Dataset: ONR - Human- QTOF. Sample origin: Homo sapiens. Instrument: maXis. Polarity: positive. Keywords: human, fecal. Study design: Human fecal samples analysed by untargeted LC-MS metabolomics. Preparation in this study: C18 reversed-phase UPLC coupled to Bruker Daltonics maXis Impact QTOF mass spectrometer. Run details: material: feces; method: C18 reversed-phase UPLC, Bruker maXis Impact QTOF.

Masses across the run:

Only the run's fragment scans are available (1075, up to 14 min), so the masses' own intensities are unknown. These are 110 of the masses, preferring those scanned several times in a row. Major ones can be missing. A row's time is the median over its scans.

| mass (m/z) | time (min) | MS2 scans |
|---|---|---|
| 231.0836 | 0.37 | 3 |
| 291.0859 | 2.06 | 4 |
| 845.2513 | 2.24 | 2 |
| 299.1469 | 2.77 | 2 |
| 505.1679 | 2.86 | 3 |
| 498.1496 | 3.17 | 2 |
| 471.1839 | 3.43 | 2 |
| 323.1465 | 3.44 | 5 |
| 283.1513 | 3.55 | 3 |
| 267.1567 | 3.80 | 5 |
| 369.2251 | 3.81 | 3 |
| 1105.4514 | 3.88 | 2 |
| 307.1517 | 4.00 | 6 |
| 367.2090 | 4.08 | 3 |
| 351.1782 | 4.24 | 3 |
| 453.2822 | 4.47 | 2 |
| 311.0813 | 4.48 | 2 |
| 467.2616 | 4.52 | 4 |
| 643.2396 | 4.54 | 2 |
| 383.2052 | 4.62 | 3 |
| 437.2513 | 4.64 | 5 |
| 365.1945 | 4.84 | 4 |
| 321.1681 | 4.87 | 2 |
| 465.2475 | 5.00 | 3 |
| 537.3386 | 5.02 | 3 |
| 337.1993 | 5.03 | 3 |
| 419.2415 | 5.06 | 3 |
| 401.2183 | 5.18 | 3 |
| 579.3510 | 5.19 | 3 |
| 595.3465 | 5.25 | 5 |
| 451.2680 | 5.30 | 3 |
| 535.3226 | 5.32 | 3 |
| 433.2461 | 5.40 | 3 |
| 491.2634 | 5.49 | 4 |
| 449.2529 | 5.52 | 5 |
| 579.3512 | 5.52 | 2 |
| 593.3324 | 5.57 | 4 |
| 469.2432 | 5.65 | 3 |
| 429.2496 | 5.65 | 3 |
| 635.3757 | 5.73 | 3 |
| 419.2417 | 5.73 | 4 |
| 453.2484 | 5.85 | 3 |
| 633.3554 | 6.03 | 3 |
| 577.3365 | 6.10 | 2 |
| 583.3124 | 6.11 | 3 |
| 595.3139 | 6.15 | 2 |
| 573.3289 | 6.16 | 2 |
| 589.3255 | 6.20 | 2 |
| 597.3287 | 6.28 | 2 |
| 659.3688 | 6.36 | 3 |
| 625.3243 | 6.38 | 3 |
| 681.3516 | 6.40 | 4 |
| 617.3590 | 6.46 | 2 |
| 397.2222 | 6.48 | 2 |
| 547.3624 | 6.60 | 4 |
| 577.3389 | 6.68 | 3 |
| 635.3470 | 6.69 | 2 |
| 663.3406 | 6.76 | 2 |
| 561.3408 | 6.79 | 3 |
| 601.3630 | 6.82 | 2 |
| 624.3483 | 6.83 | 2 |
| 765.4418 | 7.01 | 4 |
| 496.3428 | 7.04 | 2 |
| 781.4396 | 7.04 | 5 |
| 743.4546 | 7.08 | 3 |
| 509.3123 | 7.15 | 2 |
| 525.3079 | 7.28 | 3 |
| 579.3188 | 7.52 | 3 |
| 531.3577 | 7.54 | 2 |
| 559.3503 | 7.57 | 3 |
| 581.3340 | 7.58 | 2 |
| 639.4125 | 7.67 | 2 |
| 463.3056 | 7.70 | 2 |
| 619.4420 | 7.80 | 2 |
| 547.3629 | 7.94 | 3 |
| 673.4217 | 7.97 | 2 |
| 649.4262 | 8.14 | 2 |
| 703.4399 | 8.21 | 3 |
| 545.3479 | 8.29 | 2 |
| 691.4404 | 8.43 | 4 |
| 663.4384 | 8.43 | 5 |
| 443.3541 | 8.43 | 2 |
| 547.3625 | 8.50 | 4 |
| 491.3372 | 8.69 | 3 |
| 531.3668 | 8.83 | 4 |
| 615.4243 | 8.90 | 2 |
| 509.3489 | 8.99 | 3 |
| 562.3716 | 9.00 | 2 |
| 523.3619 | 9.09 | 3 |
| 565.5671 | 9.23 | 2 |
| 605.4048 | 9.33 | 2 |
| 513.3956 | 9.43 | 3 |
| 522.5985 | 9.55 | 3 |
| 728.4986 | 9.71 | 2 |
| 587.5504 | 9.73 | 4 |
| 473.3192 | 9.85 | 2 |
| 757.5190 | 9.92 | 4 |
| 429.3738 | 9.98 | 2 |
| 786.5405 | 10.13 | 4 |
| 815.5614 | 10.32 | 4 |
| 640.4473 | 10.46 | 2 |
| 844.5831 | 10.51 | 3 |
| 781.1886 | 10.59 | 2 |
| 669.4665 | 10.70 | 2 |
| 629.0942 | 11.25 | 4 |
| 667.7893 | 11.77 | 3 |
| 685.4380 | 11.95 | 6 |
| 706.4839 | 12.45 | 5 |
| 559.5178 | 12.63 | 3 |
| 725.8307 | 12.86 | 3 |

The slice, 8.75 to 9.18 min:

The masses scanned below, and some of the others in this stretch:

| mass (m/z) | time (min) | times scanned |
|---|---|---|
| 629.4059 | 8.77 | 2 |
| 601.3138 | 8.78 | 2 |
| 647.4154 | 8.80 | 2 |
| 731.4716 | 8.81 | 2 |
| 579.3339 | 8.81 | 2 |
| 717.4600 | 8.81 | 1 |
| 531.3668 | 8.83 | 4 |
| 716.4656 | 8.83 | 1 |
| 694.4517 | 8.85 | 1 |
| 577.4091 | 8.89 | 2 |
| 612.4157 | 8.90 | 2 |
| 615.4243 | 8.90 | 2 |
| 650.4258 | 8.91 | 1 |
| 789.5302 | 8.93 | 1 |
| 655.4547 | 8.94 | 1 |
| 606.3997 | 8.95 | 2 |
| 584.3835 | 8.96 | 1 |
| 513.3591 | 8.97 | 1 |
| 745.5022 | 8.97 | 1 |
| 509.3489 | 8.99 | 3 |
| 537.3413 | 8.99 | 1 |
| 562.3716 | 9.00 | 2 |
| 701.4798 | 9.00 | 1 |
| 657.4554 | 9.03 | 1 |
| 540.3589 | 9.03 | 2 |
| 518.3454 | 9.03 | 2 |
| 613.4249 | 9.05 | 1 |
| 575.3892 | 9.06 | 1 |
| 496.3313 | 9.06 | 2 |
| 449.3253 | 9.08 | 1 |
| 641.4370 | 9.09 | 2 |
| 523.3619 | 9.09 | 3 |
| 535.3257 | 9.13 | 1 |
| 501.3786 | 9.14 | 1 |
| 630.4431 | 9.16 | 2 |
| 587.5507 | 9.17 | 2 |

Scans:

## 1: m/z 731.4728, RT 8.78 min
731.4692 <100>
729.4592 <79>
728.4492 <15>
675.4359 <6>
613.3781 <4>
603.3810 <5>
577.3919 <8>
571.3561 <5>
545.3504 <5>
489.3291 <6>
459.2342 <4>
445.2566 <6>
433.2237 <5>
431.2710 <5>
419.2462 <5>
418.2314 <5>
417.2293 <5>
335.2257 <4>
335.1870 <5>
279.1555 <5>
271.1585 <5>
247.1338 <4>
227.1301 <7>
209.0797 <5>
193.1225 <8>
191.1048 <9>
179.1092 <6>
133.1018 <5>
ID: Not annotated.

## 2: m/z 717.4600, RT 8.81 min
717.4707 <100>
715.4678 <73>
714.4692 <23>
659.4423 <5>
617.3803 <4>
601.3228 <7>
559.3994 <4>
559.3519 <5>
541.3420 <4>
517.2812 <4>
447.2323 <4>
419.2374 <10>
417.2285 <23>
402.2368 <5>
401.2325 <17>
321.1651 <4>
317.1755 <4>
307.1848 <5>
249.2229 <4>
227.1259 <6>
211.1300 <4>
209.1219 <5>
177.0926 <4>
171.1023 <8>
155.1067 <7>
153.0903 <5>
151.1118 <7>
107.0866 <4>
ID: Best ion formula, uncertain: C34H70NO12S+. What was isolated is the M+1 isotope of that ion.

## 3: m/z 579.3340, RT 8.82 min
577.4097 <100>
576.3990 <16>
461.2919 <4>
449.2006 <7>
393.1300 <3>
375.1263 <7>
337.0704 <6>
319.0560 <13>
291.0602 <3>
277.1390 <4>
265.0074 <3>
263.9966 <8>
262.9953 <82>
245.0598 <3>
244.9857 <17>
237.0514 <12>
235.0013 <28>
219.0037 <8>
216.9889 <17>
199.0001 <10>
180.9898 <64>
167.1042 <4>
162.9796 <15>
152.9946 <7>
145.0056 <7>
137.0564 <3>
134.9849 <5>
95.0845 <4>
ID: Best ion formula, uncertain: C28H52O10P+. Another ion of the same compound would help confirm this.
Peaks:
  134.9849 = C3H4O4P+
  145.0056 = C5H6O3P+
  152.9946 = C3H6O5P+
  162.9796 = C4H4O5P+
  180.9898 = C4H6O6P+
  199.0001 = C4H8O7P+
  216.9889 = C7H6O6P+
  219.0037 = C7H8O6P+
  237.0514 = C8H14O6P+
  244.9857 = C8H6O7P+
  337.0704 = C12H18O9P+

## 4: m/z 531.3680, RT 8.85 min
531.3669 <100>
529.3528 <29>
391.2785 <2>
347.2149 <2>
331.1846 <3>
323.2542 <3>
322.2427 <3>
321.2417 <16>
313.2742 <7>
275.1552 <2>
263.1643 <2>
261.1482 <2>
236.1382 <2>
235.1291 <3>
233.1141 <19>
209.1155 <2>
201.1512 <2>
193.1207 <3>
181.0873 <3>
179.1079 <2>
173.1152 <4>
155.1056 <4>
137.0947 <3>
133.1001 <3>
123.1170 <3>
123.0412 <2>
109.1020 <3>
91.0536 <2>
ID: C30H52NaO6+; most likely C30H52O6 as [M+Na]+. No structure assigned.
Peaks:
  109.1020 = C8H13+
  123.0412 = C5H8NaO2+
  123.1170 = C9H15+
  173.1152 = C9H17O3+
  179.1079 = C11H15O2+
  181.0873 = C10H13O3+
  233.1141 = C12H18NaO3+
  235.1291 = C12H20NaO3+
  313.2742 = C19H37O3+
  331.1846 = C18H28NaO4+
  391.2785 = C22H40NaO4+
  531.3669 = C30H52NaO6+ precursor

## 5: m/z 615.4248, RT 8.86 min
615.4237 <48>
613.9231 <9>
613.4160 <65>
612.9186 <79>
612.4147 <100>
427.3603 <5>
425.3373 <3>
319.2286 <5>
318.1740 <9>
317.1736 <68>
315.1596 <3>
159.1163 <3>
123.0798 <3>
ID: Best ion formula, uncertain: C35H60NaO7+. Much of the strong signal is not assigned to this ion.

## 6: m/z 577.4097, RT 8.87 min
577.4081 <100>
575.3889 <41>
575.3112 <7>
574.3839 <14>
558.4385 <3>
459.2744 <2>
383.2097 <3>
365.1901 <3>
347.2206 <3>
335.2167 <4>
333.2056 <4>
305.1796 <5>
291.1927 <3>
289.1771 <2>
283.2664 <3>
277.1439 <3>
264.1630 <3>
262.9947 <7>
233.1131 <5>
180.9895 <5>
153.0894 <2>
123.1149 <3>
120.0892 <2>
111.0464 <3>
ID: Tentative formulas, best first: C32H58NaO7+, score 0.11.

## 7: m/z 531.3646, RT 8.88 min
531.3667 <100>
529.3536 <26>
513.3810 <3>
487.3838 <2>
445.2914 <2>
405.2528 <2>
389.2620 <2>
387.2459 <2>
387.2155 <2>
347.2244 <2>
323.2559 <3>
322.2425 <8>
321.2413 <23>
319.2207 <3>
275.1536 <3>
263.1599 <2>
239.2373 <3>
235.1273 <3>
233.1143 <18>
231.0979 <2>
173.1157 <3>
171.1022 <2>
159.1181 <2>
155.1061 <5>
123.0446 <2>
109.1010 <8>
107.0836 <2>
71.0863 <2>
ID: C30H52NaO6+; most likely C30H52O6 as [M+Na]+. No structure assigned.
Peaks:
  71.0863 = C5H11+
  109.1010 = C8H13+
  123.0446 = C7H7O2+
  159.1181 = C12H15+
  171.1022 = C9H15O3+
  173.1157 = C9H17O3+
  231.0979 = C12H16NaO3+
  233.1143 = C12H18NaO3+
  239.2373 = C16H31O+
  263.1599 = C14H24NaO3+
  319.2207 = C18H32NaO3+
  347.2244 = C21H31O4+
  387.2155 = C21H32NaO5+
  387.2459 = C22H36NaO4+
  389.2620 = C22H38NaO4+
  531.3667 = C30H52NaO6+ precursor

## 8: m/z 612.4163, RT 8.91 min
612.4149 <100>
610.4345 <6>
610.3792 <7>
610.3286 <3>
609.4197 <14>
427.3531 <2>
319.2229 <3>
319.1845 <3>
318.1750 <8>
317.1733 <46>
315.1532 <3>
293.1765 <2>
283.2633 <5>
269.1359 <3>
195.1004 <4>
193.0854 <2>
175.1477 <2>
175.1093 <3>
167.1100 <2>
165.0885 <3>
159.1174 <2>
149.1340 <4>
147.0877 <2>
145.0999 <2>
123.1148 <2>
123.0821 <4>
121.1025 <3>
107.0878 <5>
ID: Fragments with one fitting formula: 149.1340 C11H17+, 123.0821 C8H11O+, 121.1025 C9H13+.

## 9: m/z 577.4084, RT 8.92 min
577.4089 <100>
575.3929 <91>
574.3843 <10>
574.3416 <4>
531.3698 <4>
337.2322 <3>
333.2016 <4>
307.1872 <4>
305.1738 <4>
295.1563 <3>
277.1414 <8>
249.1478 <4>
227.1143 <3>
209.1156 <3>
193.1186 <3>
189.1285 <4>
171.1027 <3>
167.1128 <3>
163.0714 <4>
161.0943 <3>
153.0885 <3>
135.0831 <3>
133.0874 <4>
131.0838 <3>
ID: Tentative formulas, best first: C32H58NaO7+, score 0.17; C29H57N2O9+, score 0.10.

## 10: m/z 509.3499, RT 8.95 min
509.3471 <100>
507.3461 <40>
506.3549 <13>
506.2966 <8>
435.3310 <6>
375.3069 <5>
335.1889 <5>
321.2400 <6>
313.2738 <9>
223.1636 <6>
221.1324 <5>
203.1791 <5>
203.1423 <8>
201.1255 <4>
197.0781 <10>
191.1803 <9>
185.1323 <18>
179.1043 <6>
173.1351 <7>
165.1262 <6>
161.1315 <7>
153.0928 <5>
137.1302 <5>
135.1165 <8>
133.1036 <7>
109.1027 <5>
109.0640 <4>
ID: Best ion formula, uncertain: C27H50NaO7+. A better scan would help confirm this.
Peaks:
  109.1027 = C8H13+
  135.1165 = C10H15+
  153.0928 = C9H13O2+
  179.1043 = C9H16NaO2+
  185.1323 = C14H17+
  191.1803 = C14H23+
  197.0781 = C8H14NaO4+
  313.2738 = C19H37O3+
  375.3069 = C21H43O5+
  435.3310 = C23H47O7+ (C4H3Na lost)
  509.3471 = C27H50NaO7+ precursor

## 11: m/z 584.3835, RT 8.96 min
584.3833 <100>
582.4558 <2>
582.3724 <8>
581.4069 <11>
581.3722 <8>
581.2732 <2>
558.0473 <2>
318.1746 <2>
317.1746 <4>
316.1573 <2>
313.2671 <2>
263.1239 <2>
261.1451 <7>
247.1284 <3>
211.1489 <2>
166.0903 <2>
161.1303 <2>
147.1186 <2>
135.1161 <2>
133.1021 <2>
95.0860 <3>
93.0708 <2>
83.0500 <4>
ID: Fragments with one fitting formula: 95.0860 C7H11+, 93.0708 C7H9+.

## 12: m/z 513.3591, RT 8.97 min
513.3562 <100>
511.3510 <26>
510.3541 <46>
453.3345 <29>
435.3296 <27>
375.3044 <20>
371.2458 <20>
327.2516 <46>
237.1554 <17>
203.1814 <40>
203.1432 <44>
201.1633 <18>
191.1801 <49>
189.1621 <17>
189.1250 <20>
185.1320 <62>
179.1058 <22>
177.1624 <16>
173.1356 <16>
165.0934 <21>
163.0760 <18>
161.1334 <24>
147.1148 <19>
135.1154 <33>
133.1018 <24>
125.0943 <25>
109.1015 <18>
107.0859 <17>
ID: Mass differences fit C2H4O2 to 453.3345.

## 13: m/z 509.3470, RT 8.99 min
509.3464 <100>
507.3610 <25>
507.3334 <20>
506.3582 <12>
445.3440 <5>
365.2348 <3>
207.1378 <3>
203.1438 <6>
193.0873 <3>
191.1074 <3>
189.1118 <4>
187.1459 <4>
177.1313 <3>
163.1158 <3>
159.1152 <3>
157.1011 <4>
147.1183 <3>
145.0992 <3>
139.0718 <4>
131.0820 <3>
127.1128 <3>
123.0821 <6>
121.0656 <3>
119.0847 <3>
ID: Best ion formula, uncertain: C27H50NaO7+. A better scan would help confirm this.

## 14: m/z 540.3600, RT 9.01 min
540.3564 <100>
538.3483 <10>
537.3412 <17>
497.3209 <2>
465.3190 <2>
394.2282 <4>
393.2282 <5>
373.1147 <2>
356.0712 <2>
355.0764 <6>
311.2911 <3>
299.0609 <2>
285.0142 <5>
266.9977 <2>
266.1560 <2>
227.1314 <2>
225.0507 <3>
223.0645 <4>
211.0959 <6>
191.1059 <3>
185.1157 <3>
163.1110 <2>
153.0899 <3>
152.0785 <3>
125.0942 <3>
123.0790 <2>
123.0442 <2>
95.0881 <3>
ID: Best ion formula, uncertain: C26H54NO8S+. A better scan would help confirm this.

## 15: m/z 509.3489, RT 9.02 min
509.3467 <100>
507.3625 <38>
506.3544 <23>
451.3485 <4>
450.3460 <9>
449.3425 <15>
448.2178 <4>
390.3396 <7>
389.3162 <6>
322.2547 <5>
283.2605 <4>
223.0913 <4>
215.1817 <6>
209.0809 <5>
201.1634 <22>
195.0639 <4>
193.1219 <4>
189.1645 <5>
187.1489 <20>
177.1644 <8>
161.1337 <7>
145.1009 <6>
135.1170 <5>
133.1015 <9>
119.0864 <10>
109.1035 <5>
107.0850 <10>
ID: Best ion formula, uncertain: C27H50NaO7+. A better scan would help confirm this.
Peaks:
  119.0864 = C9H11+
  133.1015 = C10H13+
  135.1170 = C10H15+
  145.1009 = C11H13+
  161.1337 = C12H17+
  177.1644 = C13H21+
  187.1489 = C14H19+
  189.1645 = C14H21+
  209.0809 = C11H13O4+
  215.1817 = C16H23+
  283.2605 = C18H35O2+
  449.3425 = C24H49O7+ (C3HNa lost)
  509.3467 = C27H50NaO7+ precursor

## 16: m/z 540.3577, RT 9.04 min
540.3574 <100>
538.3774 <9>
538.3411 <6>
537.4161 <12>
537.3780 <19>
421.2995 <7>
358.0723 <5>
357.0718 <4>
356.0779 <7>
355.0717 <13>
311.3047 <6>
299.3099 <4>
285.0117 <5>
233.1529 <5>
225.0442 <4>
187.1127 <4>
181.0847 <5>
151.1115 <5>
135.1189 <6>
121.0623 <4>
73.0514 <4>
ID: Best ion formula, uncertain: C26H54NO8S+. A better scan would help confirm this.

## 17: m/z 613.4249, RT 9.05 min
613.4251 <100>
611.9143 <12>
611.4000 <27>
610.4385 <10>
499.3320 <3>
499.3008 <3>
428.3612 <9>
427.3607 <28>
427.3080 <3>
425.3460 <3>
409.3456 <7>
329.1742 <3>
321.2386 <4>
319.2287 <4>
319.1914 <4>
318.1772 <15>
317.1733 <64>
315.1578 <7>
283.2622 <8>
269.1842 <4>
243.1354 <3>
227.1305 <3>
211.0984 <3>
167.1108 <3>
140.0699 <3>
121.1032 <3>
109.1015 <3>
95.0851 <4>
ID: Best ion formula, uncertain: C32H62NaO9+. Another ion of the same compound would help confirm this.
Peaks:
  95.0851 = C7H11+
  109.1015 = C8H13+
  211.0984 = C11H15O4+
  283.2622 = C18H35O2+
  319.2287 = C20H31O3+
  409.3456 = C29H45O+
  425.3460 = C29H45O2+
  427.3607 = C29H47O2+
  613.4251 = C32H62NaO9+ precursor

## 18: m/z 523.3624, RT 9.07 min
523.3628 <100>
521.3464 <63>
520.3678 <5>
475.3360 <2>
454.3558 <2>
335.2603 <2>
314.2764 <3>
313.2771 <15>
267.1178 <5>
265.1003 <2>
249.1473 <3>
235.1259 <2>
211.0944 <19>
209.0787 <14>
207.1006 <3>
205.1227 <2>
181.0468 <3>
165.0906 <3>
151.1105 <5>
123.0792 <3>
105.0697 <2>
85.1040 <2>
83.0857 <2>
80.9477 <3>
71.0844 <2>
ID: The ion is C28H52NaO7+.

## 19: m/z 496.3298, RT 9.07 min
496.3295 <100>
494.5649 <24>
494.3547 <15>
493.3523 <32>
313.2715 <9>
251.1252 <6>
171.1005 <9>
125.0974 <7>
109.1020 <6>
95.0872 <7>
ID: Fragments with one fitting formula: 109.1020 C8H13+, 95.0872 C7H11+.

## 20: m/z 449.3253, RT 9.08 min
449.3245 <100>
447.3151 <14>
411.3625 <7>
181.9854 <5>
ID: Best ion formula, uncertain: C34H41+. May be an in-source fragment.

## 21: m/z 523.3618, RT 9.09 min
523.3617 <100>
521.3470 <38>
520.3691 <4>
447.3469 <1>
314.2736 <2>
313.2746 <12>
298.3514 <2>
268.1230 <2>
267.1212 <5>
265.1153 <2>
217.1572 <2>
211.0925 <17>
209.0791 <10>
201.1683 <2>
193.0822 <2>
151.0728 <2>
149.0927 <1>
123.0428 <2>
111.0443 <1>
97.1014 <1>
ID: The ion is C28H52NaO7+. Class: Glycerolipids.
Peaks:
  151.0728 = C7H12NaO2+
  193.0822 = C9H14NaO3+
  211.0925 = C9H16NaO4+
  313.2746 = C19H37O3+
  523.3617 = C28H52NaO7+ precursor

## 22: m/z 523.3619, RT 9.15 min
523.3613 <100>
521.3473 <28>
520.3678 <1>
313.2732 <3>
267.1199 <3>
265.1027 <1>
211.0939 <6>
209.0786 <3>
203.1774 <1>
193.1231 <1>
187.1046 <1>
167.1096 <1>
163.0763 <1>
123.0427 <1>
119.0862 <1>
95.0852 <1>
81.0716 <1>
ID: Best ion formula, uncertain: C28H52NaO7+.

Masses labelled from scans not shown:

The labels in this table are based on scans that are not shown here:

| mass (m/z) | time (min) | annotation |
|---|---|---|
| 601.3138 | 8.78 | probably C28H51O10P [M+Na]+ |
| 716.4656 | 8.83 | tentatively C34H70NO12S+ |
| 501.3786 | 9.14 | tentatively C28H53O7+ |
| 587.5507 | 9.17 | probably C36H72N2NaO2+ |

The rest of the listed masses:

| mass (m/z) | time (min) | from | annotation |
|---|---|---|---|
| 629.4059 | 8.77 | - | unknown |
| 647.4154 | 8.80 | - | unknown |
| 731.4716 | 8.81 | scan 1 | unknown |
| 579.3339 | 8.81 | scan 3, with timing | probably [M+H]+ of the molecule that gives 601.3138 (C28H51O10P) |
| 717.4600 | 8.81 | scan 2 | perhaps an isotope peak of C34H70NO12S+ |
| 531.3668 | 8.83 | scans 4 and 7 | probably C30H52O6 [M+Na]+ |
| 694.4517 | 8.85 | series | probably an ethoxylated polymer, one of a series 44.026 Da apart in neutral mass |
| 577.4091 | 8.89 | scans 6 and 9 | unknown |
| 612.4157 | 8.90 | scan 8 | unknown |
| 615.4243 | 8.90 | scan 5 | tentatively C35H60NaO7+ (the spectrum may be mixed) |
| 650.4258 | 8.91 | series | probably an ethoxylated polymer, one of a series 44.026 Da apart in neutral mass |
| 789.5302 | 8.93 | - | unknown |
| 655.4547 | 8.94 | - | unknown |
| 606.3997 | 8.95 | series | probably an ethoxylated polymer, one of a series 44.026 Da apart in neutral mass |
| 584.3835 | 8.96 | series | probably an ethoxylated polymer, one of a series 44.026 Da apart in neutral mass |
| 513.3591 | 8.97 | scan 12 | unknown |
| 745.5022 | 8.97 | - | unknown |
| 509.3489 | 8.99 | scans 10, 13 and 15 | tentatively C27H50NaO7+ |
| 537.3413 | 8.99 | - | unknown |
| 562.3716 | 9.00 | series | probably an ethoxylated polymer, one of a series 44.026 Da apart in neutral mass |
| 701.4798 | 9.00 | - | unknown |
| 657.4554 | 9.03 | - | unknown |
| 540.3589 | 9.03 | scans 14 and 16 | tentatively C26H54NO8S+, in a PEG-type series, so probably a contaminant |
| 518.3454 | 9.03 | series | probably an ethoxylated polymer, one of a series 44.026 Da apart in neutral mass |
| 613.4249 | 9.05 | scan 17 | tentatively C32H62NaO9+ |
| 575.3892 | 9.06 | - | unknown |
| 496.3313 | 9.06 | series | probably an ethoxylated polymer, one of a series 44.026 Da apart in neutral mass |
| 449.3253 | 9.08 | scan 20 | tentatively C34H41+ |
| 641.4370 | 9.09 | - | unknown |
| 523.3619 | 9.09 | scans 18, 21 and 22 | probably C28H52NaO7+ |
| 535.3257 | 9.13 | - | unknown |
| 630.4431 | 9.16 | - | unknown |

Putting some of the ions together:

- At 8.78 min, 2 masses probably come from one molecule, C28H51O10P: 601.3138 [M+Na]+ and 579.3339 [M+H]+.